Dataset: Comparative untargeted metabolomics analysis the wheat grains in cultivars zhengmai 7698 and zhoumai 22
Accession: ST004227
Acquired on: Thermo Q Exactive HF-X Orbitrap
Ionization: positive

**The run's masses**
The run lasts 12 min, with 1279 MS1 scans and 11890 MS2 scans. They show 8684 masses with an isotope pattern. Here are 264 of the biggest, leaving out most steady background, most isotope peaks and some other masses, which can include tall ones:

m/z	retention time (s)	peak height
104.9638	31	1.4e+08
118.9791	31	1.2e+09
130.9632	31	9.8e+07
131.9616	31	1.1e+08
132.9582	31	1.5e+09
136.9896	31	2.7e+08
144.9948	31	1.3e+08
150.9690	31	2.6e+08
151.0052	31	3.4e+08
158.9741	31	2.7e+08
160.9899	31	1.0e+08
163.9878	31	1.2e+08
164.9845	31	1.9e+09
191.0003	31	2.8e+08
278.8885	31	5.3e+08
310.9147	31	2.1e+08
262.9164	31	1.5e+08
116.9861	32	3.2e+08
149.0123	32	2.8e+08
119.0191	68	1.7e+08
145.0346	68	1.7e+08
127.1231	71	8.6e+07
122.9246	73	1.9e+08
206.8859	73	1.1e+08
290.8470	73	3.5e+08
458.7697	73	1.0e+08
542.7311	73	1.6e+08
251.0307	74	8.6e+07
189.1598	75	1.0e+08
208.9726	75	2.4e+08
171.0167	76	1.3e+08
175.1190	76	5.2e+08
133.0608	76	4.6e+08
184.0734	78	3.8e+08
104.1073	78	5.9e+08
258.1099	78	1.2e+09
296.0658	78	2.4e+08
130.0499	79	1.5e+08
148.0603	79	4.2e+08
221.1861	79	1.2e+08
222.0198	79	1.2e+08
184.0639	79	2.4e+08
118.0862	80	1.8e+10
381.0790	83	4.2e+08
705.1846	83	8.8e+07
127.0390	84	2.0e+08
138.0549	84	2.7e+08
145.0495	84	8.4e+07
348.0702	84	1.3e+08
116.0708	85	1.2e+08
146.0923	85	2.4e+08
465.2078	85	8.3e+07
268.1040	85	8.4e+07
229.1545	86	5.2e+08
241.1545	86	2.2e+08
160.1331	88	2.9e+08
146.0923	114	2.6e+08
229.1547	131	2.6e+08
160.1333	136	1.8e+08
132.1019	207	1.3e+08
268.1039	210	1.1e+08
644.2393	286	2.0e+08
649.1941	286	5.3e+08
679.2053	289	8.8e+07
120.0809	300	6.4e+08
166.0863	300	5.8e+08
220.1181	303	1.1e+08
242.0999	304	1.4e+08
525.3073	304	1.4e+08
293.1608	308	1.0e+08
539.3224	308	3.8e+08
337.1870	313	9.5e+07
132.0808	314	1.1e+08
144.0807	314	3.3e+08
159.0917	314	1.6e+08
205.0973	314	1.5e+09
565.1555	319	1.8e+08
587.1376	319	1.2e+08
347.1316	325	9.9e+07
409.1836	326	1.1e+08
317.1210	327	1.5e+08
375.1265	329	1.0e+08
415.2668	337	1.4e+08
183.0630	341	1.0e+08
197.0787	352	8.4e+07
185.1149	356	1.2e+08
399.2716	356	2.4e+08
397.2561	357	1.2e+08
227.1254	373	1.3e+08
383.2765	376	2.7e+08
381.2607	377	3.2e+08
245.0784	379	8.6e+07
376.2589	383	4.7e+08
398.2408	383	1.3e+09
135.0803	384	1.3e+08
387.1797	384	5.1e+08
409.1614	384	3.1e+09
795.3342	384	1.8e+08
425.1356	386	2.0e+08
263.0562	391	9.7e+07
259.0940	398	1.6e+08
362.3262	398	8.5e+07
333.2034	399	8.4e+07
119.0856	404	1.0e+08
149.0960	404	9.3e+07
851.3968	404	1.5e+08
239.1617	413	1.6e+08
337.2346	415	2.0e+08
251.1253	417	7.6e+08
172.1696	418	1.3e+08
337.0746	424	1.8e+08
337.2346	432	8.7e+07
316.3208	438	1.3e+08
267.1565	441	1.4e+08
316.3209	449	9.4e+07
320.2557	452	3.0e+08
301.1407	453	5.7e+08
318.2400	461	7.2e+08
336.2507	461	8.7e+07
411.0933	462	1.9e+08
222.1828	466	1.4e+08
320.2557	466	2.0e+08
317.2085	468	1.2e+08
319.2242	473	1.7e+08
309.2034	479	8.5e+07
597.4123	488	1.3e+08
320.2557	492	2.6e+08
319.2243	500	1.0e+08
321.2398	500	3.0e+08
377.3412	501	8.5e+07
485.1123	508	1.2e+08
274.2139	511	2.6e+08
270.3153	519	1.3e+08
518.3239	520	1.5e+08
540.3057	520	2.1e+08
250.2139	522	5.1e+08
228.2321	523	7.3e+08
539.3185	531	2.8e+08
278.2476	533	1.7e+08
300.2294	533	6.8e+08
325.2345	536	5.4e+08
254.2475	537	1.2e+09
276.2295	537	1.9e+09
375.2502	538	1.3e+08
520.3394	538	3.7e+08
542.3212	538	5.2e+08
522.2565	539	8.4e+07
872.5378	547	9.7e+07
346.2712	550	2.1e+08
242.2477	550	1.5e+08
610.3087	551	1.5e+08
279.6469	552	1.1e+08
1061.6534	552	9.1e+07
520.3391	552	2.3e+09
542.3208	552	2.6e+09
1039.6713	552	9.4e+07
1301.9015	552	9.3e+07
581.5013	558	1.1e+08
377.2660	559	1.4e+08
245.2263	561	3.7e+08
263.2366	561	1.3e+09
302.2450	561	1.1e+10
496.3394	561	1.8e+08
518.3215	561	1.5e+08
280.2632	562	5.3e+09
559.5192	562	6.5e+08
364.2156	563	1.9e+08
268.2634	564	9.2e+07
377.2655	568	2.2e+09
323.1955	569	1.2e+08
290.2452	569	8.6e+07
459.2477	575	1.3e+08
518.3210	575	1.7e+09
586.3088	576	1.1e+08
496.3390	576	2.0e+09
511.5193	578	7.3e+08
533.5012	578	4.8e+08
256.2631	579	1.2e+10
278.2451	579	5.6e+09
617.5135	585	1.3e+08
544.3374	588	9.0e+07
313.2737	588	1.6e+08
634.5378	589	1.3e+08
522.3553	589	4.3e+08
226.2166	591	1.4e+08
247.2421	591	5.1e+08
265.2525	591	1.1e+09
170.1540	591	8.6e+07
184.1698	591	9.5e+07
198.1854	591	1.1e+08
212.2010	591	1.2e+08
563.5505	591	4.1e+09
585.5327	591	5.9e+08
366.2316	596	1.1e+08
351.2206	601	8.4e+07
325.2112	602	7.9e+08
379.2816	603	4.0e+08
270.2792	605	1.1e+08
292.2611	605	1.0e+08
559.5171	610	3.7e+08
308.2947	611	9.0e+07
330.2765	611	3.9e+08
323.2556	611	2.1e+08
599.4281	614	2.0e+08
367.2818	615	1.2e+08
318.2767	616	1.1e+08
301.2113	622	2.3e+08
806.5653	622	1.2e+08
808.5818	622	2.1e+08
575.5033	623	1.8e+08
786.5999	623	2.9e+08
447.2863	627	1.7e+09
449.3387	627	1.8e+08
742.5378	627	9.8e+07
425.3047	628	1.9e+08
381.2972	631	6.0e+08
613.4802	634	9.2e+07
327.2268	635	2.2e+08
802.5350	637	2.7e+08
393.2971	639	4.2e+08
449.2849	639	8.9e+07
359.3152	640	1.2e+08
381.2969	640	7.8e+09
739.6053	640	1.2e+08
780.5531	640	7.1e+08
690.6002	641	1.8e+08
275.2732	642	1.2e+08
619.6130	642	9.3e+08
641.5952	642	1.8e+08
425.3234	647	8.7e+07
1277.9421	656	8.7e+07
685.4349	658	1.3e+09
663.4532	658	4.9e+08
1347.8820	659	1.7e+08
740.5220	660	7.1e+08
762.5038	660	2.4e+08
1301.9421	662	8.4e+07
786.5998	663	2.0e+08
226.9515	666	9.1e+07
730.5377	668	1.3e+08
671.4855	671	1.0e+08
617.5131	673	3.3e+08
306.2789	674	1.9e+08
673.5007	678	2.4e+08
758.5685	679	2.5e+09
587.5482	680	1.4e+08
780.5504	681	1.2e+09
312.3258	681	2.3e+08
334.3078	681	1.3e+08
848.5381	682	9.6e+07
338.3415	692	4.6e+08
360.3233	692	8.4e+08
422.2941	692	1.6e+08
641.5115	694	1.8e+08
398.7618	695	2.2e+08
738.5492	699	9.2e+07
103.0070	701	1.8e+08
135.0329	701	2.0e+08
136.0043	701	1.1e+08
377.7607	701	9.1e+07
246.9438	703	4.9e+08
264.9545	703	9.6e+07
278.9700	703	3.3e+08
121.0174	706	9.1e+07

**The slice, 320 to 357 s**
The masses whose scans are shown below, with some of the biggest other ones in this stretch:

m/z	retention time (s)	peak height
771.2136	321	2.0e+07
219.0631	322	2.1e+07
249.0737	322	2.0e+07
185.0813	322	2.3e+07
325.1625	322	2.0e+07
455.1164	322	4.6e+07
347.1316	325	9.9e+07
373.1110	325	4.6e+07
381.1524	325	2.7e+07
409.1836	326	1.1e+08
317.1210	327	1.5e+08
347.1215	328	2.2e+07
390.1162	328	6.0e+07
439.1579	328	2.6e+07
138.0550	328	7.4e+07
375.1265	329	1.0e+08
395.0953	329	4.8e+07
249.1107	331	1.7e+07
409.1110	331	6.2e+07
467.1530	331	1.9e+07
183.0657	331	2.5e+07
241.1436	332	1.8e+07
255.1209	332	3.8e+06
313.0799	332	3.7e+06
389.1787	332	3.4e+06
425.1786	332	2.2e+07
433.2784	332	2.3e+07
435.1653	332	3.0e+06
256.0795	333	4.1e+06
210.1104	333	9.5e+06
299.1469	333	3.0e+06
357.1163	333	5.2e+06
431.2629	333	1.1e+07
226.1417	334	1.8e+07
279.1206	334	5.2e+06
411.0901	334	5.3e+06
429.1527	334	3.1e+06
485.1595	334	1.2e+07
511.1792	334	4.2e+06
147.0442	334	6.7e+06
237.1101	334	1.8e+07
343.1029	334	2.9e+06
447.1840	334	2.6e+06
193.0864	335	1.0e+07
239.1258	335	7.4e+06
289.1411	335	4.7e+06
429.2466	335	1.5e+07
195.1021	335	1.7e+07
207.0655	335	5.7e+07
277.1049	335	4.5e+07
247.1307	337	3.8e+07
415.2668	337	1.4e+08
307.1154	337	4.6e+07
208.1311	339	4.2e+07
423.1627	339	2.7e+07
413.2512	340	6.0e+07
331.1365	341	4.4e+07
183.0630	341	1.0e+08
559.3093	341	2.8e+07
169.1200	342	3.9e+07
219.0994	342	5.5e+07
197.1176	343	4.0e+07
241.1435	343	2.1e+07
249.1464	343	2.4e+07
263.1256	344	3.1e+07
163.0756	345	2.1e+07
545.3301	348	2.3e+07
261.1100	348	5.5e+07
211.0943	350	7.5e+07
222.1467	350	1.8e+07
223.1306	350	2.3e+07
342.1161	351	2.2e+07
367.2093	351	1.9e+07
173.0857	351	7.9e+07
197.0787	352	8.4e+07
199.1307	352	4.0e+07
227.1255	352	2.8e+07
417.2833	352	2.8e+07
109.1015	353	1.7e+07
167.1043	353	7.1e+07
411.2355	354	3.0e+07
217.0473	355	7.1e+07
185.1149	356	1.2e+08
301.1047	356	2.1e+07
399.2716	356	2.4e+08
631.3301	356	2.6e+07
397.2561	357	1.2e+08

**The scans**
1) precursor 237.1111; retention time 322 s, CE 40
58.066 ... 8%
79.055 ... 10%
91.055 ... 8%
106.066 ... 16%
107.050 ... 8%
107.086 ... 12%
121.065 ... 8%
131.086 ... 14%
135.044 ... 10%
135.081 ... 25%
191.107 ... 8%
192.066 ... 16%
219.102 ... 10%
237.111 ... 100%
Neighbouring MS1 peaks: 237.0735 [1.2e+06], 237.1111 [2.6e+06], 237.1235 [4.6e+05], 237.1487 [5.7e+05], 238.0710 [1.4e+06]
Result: Precursor loses H2O to 219.102, CH2O2 to 191.107. Fragments with one fitting formula: 135.081 C9H11O+, 131.086 C10H11+, 121.065 C8H9O+, 107.086 C8H11+, 107.050 C7H7O+, 106.066 C7H8N+, 91.055 C7H7+, 79.055 C6H7+, 58.066 C3H8N+. Possible markers: 91.055 (benzyl or tropylium). Formula: undetermined. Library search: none. The spectrum may be mixed.

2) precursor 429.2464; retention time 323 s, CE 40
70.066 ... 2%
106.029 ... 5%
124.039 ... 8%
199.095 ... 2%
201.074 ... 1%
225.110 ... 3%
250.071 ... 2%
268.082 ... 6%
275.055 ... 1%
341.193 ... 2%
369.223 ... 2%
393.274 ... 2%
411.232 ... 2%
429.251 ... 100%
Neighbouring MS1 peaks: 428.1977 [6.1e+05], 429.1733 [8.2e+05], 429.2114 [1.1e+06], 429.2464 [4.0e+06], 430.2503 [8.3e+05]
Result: Fragments with one fitting formula: 124.039 C6H6NO2+, 70.066 C4H8N+. Possible markers: 70.066 (proline immonium). Formula: undetermined. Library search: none.

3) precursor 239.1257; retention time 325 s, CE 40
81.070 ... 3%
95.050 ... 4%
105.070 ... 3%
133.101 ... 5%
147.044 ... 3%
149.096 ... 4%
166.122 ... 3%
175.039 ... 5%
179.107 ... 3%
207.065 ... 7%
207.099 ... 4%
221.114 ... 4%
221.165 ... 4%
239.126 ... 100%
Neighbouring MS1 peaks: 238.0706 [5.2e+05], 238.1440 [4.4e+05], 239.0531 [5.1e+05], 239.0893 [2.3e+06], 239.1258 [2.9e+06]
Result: Tentative composition C11H20NaO4+. This spectrum alone may not be enough to confirm it. The spectrum may be mixed.
Peak assignments: m/z 239.126 C11H20NaO4+ (precursor); m/z 207.099 C10H16NaO3+ loss of CH4O; m/z 179.107 C11H15O2+; m/z 149.096 C10H13O+; m/z 133.101 C10H13+; m/z 105.070 C8H9+; m/z 95.050 C6H7O+; m/z 81.070 C6H9+ loss of C5H11NaO4

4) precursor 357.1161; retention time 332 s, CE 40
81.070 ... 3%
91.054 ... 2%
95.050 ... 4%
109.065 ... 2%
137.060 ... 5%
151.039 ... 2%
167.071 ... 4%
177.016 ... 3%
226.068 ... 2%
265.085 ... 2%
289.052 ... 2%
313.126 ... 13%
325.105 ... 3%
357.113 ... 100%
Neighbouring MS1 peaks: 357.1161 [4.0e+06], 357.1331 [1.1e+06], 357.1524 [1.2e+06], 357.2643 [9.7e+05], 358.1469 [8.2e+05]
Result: Precursor loses CO2 to 313.126. Fragments with one fitting formula: 167.071 C9H11O3+, 95.050 C6H7O+, 91.054 C7H7+, 81.070 C6H9+. Possible markers: 91.054 (benzyl or tropylium). Formula: undetermined. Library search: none. The spectrum may be mixed.

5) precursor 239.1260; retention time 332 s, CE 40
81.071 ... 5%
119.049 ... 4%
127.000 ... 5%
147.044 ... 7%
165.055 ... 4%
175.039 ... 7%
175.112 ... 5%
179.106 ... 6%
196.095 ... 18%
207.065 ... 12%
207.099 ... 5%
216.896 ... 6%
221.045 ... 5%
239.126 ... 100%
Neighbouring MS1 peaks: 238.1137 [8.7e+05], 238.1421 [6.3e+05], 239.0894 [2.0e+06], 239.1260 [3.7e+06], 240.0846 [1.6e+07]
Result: Precursor loses CH4O to 207.099, C2H4O2 to 179.106. Fragments with one fitting formula: 81.071 C6H9+. Formula: undetermined. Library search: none.

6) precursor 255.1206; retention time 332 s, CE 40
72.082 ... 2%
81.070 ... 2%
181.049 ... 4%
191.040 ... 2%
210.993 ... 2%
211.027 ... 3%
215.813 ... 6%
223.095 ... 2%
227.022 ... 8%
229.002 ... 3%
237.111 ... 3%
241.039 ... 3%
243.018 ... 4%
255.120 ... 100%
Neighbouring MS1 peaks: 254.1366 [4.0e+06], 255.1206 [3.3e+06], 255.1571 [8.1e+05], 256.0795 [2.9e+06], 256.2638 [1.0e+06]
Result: Tentative composition C11H20NaO5+. This ion alone may not settle the call.

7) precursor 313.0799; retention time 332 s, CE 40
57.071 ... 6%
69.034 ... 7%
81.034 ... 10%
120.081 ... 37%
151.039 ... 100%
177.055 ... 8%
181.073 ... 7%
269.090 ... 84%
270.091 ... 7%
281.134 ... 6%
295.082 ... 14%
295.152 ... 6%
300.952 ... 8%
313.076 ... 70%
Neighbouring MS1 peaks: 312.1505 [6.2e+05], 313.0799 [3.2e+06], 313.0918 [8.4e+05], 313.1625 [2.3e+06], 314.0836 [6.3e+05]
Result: Tentative composition C14H14N2NaO5+. This spectrum alone may not be enough to confirm it. The spectrum may be mixed.
Peak assignments: m/z 269.090 C13H14N2NaO3+ loss of CO2; m/z 181.073 C10H10N2Na+ loss of C4H4O5; m/z 177.055 C10H9O3+ loss of C4H5N2NaO2; m/z 151.039 C8H7O3+ loss of C6H7N2NaO2; m/z 120.081 C8H10N+ loss of C6H4NNaO5; m/z 81.034 C5H5O+; m/z 69.034 C4H5O+; m/z 57.071 C4H9+
Ranked candidates for C14H14N2O5 [M+Na]+: 0.26 Malonyltryptophan, O=C(O)CC(=O)NC(Cc1c[nH]c2ccccc12)C(=O)O; 0.74 none of these

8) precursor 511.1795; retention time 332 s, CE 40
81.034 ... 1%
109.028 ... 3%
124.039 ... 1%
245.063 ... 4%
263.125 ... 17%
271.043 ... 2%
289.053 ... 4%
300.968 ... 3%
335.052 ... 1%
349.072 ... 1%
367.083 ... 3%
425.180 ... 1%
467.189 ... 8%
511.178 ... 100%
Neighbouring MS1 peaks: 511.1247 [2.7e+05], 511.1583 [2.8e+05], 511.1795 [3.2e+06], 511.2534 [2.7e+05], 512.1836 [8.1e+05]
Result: Precursor loses CO2 to 467.189. Fragments with one fitting formula: 81.034 C5H5O+. Formula: undetermined. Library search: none.

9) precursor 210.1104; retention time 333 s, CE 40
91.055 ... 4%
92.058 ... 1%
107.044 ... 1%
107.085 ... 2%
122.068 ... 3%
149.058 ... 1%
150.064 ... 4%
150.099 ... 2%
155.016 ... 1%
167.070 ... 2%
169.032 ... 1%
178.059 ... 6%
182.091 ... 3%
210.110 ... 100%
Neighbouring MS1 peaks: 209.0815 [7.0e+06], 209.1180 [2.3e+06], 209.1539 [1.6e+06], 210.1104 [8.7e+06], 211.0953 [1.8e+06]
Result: Fragments with one fitting formula: 107.085 C8H11+. Formula: undetermined. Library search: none.

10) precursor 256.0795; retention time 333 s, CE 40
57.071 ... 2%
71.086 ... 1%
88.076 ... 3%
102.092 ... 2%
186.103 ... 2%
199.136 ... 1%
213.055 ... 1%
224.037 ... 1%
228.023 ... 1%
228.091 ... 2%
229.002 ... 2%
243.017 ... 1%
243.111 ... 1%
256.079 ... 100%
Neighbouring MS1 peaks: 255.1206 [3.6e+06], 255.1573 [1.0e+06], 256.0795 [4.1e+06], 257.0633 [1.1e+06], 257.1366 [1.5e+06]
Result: Fragments with one fitting formula: 102.092 C5H12NO+, 88.076 C4H10NO+, 71.086 C5H11+, 57.071 C4H9+. Formula: undetermined. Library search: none.

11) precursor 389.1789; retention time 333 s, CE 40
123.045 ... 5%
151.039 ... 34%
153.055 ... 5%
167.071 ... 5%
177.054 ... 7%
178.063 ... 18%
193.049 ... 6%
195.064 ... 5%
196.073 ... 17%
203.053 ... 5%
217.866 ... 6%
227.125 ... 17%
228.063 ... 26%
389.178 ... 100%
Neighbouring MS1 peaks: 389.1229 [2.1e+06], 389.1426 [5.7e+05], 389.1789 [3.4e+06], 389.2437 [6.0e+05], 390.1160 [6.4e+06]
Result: Precursor loses C6H10O5 to 227.125. Fragments with one fitting formula: 123.045 C7H7O2+. Formula: undetermined. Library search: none. The spectrum may be mixed.

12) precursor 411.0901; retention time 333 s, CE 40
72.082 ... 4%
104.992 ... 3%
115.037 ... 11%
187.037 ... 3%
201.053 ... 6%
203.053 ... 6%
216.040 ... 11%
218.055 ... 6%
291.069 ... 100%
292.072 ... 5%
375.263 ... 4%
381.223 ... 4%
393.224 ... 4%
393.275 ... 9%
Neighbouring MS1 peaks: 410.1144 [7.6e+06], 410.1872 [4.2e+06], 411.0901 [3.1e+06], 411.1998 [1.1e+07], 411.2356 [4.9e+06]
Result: Composition C16H20NaO11+; not identified further. This ion alone may not settle the call.
Peak assignments: m/z 291.069 C9H16NaO9+ loss of C7H4O2; m/z 216.040 C10H9NaO4+•; m/z 203.053 C6H12NaO6+; m/z 201.053 C10H10NaO3+; m/z 115.037 C3H8NaO3+

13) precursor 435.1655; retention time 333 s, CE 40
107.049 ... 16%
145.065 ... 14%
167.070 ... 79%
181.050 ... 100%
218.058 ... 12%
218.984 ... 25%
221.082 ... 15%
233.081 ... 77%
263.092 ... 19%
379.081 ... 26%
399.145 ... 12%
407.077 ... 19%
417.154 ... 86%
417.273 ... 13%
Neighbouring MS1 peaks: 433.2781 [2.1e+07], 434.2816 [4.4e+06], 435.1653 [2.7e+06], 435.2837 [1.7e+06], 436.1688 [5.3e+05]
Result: Ion C22H27O9+, likely [M+H]+ of C22H26O9; structure open. Likely class: Furanoid lignans.
Peak assignments: m/z 417.154 C22H25O8+ loss of H2O; m/z 399.145 C22H23O7+ loss of 2 H2O; m/z 263.092 C14H15O5+ loss of C8H12O4; m/z 233.081 C13H13O4+; m/z 221.082 C12H13O4+; m/z 218.058 C12H10O4+•; m/z 181.050 C9H9O4+; m/z 167.070 C9H11O3+; m/z 145.065 C10H9O+; m/z 107.049 C7H7O+
Ranked candidates for C22H26O9 [M+H]+: 0.45 Ciwujiatone, COc1cc(C(=O)C2COC(c3cc(OC)c(O)c(OC)c3)C2CO)cc(OC)c1O; 0.55 none of these

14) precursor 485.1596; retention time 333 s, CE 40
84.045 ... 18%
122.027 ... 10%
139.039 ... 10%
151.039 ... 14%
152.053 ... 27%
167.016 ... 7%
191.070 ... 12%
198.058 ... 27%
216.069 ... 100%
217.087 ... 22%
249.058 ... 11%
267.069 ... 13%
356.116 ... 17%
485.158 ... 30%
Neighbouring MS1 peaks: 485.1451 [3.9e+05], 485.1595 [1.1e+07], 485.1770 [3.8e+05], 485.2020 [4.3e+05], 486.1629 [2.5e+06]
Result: Fragments with one fitting formula: 84.045 C4H6NO+. Possible markers: 84.045 (glutamate or glutamine fragment). Formula candidates: C21H29N2O9S+, score 0.28. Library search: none.

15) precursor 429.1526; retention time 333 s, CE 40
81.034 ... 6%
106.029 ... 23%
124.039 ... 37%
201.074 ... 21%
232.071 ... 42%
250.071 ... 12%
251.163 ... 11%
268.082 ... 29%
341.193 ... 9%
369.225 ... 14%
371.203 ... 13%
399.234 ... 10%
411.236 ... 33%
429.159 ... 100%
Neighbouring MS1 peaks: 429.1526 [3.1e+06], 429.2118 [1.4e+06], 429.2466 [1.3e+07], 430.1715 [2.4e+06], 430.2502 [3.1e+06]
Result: Fragments with one fitting formula: 81.034 C5H5O+. Formula: undetermined. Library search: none. The spectrum may be mixed.

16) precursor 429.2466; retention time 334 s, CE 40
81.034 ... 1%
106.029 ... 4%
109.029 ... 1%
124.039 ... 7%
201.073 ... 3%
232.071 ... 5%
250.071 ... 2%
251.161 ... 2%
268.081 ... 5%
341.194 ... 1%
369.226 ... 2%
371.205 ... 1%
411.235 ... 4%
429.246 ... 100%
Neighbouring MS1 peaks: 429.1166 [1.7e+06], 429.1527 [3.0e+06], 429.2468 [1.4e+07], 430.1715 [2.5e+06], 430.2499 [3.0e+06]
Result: Precursor loses C2H4O2 to 369.226. Fragments with one fitting formula: 109.029 C6H5O2+, 81.034 C5H5O+. Formula: undetermined. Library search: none.

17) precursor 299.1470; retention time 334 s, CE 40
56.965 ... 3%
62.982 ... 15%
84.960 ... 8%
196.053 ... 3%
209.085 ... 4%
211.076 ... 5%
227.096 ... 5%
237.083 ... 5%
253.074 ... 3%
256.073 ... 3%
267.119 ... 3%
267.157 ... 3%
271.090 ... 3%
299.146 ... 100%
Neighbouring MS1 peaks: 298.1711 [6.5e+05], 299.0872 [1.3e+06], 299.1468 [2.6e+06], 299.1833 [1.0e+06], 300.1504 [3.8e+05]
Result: Tentative composition C13H24NaO6+. This spectrum alone may not be enough to confirm it. The spectrum may be mixed.

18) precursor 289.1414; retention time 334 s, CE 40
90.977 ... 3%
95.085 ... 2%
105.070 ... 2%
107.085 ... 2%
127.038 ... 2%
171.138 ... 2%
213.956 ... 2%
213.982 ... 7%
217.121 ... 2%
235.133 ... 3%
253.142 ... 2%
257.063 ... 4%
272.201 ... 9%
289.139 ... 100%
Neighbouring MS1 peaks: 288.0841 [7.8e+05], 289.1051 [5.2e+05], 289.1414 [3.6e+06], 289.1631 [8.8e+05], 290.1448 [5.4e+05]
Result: Fragments with one fitting formula: 107.085 C8H11+, 105.070 C8H9+, 95.085 C7H11+. Formula: undetermined. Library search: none. The spectrum may be mixed.

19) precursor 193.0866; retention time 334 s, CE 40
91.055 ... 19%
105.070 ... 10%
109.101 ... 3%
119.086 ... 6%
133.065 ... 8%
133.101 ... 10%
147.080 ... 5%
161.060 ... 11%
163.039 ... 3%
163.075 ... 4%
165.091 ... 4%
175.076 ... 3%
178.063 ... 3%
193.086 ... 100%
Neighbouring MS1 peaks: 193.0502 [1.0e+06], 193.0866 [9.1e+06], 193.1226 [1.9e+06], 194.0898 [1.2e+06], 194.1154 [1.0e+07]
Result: Composition C11H13O3+; not identified further.
Peak assignments: m/z 193.086 C11H13O3+ (precursor); m/z 178.063 C10H10O3+•; m/z 175.076 C11H11O2+ loss of H2O; m/z 165.091 C10H13O2+ loss of CO; m/z 163.075 C10H11O2+ loss of CH2O; m/z 163.039 C9H7O3+ loss of C2H6; m/z 161.060 C10H9O2+ loss of CH4O; m/z 147.080 C10H11O+ loss of CH2O2; m/z 133.065 C9H9O+ loss of C2H4O2; m/z 119.086 C9H11+ loss of C2H2O3; m/z 109.101 C8H13+ loss of C3O3; m/z 105.070 C8H9+ loss of C3H4O3; m/z 91.055 C7H7+ loss of C4H6O3

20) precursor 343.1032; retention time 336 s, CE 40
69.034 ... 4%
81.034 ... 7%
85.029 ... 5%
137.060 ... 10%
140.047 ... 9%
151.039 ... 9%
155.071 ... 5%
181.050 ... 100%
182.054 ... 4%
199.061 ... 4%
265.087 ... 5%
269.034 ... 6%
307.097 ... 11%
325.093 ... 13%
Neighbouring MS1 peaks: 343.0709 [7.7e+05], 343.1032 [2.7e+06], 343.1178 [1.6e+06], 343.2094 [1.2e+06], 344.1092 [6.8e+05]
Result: Tentatively COc1cc(C(=O)OCC2OC(O)C(O)C(O)C2O)cc(OC)c1O or a related isomer (C15H20O10, [M+H-H2O]+). Likely class: Tannins. The spectrum may be mixed.
Peak assignments: m/z 325.093 C15H17O8+ loss of H2O; m/z 199.061 C9H11O5+ loss of C6H8O4; m/z 181.050 C9H9O4+ loss of C6H10O5; m/z 155.071 C8H11O3+ loss of C7H8O6; m/z 151.039 C8H7O3+ loss of C7H12O6; m/z 137.060 C8H9O2+; m/z 85.029 C4H5O2+; m/z 81.034 C5H5O+; m/z 69.034 C4H5O+

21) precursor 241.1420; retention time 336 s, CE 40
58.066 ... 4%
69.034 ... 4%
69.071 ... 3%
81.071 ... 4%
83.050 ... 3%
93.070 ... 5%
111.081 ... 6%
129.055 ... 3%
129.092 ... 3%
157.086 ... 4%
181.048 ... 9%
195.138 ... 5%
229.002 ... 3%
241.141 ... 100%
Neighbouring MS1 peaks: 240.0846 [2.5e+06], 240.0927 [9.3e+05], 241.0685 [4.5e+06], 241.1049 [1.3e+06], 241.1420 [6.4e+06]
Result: Precursor loses CH2O2 to 195.138. Fragments with one fitting formula: 157.086 C8H13O3+, 129.092 C7H13O2+, 111.081 C7H11O+, 93.070 C7H9+, 69.071 C5H9+, 58.066 C3H8N+. Formula: undetermined. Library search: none. The spectrum may be mixed.

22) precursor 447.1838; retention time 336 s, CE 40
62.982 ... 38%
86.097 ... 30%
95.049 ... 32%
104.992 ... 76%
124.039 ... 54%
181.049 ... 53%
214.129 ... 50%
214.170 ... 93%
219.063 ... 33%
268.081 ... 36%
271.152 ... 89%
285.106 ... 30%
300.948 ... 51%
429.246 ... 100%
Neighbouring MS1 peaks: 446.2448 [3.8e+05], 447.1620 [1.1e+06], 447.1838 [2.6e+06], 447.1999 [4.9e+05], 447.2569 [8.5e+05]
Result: Precursor loses C6H8O6 to 271.152. Fragments with one fitting formula: 95.049 C6H7O+, 86.097 C5H12N+. Possible markers: 86.097 (leucine or isoleucine immonium). Formula: undetermined. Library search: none.

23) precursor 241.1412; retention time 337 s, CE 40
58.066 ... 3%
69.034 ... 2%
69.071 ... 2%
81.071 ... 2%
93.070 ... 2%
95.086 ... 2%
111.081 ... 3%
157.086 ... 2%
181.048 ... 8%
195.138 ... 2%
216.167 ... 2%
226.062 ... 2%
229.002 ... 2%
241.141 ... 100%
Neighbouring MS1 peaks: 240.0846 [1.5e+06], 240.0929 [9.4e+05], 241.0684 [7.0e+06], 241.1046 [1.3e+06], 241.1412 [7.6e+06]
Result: Tentative composition C11H22NaO4+. This ion alone may not settle the call. The spectrum may be mixed.

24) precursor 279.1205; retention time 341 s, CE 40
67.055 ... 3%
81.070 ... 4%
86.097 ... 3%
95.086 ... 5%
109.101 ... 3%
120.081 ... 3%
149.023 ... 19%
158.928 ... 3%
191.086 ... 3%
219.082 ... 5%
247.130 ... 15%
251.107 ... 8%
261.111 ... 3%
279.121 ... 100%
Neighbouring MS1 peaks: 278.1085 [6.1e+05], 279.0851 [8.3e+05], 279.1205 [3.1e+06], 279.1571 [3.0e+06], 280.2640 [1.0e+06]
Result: Fragments with one fitting formula: 120.081 C8H10N+, 109.101 C8H13+, 95.086 C7H11+, 86.097 C5H12N+, 81.070 C6H9+, 67.055 C5H7+. Possible markers: 120.081 (phenylalanine immonium), 86.097 (leucine or isoleucine immonium). Formula: undetermined. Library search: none. The spectrum may be mixed.

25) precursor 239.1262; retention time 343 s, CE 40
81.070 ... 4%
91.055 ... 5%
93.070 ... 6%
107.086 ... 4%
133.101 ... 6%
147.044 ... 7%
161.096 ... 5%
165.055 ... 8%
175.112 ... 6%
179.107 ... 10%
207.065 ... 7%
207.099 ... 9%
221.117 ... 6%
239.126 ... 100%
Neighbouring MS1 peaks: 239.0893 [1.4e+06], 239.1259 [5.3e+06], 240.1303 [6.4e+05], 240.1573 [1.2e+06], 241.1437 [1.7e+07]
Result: Precursor loses H2O to 221.117, C2H4O2 to 179.107. Fragments with one fitting formula: 133.101 C10H13+, 107.086 C8H11+, 93.070 C7H9+, 91.055 C7H7+, 81.070 C6H9+. Possible markers: 91.055 (benzyl or tropylium). Formula: undetermined. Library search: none.

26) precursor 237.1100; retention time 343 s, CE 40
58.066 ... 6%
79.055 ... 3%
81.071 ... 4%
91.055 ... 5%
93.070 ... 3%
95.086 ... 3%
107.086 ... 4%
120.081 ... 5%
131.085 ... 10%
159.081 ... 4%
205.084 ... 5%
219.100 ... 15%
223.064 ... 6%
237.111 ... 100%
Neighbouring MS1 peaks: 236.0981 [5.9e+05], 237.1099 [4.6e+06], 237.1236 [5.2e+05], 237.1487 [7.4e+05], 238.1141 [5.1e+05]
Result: Precursor loses H2O to 219.100, CH4O to 205.084. Fragments with one fitting formula: 120.081 C8H10N+, 107.086 C8H11+, 95.086 C7H11+, 93.070 C7H9+, 81.071 C6H9+, 79.055 C6H7+, 58.066 C3H8N+. Possible markers: 120.081 (phenylalanine immonium). Formula: undetermined. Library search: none.

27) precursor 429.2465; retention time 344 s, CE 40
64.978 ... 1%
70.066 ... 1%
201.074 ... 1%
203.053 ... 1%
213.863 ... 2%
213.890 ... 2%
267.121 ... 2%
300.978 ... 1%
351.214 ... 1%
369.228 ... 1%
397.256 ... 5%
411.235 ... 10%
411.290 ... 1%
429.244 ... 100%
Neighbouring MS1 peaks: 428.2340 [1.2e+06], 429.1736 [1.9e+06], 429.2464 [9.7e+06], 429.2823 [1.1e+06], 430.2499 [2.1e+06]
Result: Precursor loses C2H4O2 to 369.228. Fragments with one fitting formula: 70.066 C4H8N+. Formula: undetermined. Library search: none.

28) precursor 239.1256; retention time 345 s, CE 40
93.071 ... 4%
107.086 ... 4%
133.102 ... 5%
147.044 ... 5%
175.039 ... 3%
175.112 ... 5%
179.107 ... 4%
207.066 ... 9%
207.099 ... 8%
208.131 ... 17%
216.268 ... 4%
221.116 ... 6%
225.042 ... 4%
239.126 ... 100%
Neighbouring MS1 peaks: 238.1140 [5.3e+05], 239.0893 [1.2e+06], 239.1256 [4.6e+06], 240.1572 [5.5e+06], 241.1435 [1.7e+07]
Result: Composition C11H20NaO4+; not identified further. This ion alone may not settle the call.

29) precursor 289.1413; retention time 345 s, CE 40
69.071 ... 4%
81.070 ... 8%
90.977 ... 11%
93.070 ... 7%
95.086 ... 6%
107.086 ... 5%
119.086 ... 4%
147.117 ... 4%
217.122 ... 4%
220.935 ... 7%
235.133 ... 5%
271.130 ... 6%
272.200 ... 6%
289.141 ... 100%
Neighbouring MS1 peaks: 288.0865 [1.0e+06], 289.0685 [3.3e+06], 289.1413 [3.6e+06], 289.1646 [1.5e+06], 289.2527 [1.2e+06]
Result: Ion C15H22NaO4+, likely [M+Na]+ of C15H22O4; structure open. The spectrum may be mixed.
Peak assignments: m/z 289.141 C15H22NaO4+ (precursor); m/z 271.130 C15H20NaO3+ loss of H2O; m/z 235.133 C14H19O3+ loss of CH3NaO; m/z 217.122 C14H17O2+; m/z 147.117 C11H15+ loss of C4H7NaO4; m/z 119.086 C9H11+ loss of C6H11NaO4; m/z 107.086 C8H11+ loss of C7H11NaO4; m/z 95.086 C7H11+ loss of C8H11NaO4; m/z 93.070 C7H9+ loss of C8H13NaO4; m/z 81.070 C6H9+; m/z 69.071 C5H9+

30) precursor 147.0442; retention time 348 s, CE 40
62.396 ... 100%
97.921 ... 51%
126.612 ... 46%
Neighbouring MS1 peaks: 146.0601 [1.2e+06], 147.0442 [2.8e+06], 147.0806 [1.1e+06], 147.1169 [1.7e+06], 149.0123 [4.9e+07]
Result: Composition C9H7O2+; not identified further. Possibly formed in the source. Much of the strong signal is not assigned to this ion. The spectrum may be mixed.

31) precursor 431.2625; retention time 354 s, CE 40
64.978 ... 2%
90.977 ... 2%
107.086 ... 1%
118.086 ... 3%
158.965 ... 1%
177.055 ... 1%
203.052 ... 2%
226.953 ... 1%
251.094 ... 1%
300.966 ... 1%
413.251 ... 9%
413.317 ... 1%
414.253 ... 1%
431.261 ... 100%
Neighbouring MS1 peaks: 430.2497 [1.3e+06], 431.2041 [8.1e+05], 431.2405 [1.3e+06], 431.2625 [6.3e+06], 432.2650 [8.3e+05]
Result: Fragments with one fitting formula: 118.086 C5H12NO2+, 107.086 C8H11+. Formula: undetermined. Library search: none.

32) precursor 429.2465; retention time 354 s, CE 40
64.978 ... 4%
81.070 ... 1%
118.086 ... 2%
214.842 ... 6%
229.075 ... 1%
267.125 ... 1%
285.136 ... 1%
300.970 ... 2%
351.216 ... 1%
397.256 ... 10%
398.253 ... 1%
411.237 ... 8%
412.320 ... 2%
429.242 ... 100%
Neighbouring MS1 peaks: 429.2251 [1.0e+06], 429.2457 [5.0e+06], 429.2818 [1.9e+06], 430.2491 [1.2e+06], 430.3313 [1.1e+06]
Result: Precursor loses H2O to 411.237. Fragments with one fitting formula: 118.086 C5H12NO2+, 81.070 C6H9+. Formula: undetermined. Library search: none.

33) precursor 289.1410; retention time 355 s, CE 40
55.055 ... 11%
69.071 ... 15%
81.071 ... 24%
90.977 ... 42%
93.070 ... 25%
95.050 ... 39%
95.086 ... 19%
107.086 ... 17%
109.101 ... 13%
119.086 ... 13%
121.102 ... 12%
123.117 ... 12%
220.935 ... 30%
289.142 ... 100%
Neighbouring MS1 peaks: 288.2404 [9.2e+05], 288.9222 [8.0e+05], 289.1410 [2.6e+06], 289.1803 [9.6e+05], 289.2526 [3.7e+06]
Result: Ion C15H22NaO4+, likely [M+Na]+ of C15H22O4; structure open. The spectrum may be mixed.
Peak assignments: m/z 289.142 C15H22NaO4+ (precursor); m/z 123.117 C9H15+ loss of C6H7NaO4; m/z 121.102 C9H13+ loss of C6H9NaO4; m/z 119.086 C9H11+ loss of C6H11NaO4; m/z 109.101 C8H13+ loss of C7H9NaO4; m/z 107.086 C8H11+ loss of C7H11NaO4; m/z 95.086 C7H11+ loss of C8H11NaO4; m/z 95.050 C6H7O+ loss of C9H15NaO3; m/z 93.070 C7H9+ loss of C8H13NaO4; m/z 81.071 C6H9+; m/z 69.071 C5H9+; m/z 55.055 C4H7+

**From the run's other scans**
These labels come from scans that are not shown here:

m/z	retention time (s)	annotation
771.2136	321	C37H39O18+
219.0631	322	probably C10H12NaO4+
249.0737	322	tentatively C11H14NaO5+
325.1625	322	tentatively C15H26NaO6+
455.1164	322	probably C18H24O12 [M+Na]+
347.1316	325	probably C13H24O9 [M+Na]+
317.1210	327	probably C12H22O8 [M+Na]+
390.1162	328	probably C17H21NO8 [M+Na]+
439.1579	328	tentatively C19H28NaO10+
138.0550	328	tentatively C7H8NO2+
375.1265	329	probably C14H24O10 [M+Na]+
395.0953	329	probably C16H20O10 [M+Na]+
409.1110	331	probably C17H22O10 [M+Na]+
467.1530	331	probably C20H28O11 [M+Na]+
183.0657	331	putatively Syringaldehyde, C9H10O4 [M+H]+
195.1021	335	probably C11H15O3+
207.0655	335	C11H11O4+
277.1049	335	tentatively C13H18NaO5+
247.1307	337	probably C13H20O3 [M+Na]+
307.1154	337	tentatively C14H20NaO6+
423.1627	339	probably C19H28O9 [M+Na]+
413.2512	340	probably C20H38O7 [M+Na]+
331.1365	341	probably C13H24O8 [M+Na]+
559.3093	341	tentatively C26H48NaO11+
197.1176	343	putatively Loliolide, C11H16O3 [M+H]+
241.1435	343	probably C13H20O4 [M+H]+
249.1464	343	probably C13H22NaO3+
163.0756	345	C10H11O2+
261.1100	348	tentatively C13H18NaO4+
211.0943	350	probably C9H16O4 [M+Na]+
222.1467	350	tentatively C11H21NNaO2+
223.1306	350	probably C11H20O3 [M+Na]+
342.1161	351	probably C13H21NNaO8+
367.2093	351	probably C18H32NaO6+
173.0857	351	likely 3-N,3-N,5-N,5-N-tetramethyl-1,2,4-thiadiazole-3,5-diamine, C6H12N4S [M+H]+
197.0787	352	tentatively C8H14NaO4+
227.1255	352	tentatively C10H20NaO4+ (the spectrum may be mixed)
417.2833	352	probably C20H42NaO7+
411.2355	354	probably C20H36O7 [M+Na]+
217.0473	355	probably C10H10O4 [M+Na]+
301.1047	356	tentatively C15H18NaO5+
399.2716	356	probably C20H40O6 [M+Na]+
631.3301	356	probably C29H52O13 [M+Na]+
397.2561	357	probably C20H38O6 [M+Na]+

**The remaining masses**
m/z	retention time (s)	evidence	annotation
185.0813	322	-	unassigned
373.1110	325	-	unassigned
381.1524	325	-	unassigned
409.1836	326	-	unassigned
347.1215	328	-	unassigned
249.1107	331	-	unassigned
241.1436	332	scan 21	unassigned
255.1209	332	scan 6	tentatively C11H20NaO5+
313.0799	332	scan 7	tentatively C14H14N2NaO5+ (the spectrum may be mixed)
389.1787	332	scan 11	unassigned
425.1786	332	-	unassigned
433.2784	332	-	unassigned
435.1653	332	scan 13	probably C22H26O9 [M+H]+
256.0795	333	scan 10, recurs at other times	unassigned (perhaps background, or a peak's tail)
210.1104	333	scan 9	unassigned
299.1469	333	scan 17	tentatively C13H24NaO6+ (the spectrum may be mixed)
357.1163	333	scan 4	unassigned
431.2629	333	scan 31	unassigned
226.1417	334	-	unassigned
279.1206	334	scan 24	unassigned
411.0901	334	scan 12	probably C16H20NaO11+
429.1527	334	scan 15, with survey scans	probably an isotope peak of 427.1578
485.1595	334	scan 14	unassigned
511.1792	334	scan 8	unassigned
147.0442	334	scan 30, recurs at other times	probably C9H7O2+ (the spectrum may be mixed) (perhaps background, or a peak's tail)
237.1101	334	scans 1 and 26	unassigned
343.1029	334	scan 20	tentatively COc1cc(C(=O)OCC2OC(O)C(O)C(O)C2O)cc(OC)c1O or an isomer, C15H20O10 [M+H-H2O]+ (the spectrum may be mixed)
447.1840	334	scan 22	unassigned
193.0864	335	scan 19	C11H13O3+
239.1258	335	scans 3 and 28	tentatively C11H20NaO4+ (the spectrum may be mixed)
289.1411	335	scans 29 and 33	probably C15H22O4 [M+Na]+ (the spectrum may be mixed)
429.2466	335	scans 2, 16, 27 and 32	unassigned
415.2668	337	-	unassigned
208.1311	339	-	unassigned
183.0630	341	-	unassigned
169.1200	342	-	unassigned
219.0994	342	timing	probably [M+Na]+ of the molecule that gives 197.1176 (putatively Loliolide)
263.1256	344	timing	probably [M+Na]+ of the molecule that gives 241.1435 (C13H20O4)
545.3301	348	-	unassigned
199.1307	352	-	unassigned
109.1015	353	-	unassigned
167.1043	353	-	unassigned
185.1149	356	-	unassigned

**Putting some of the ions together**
- At 343 s, 2 masses probably come from one molecule, putatively Loliolide (C11H16O3): 197.1176 [M+H]+ and 219.0994 [M+Na]+.
- At 343 s, 2 masses probably come from one molecule, C13H20O4: 241.1435 [M+H]+ and 263.1256 [M+Na]+.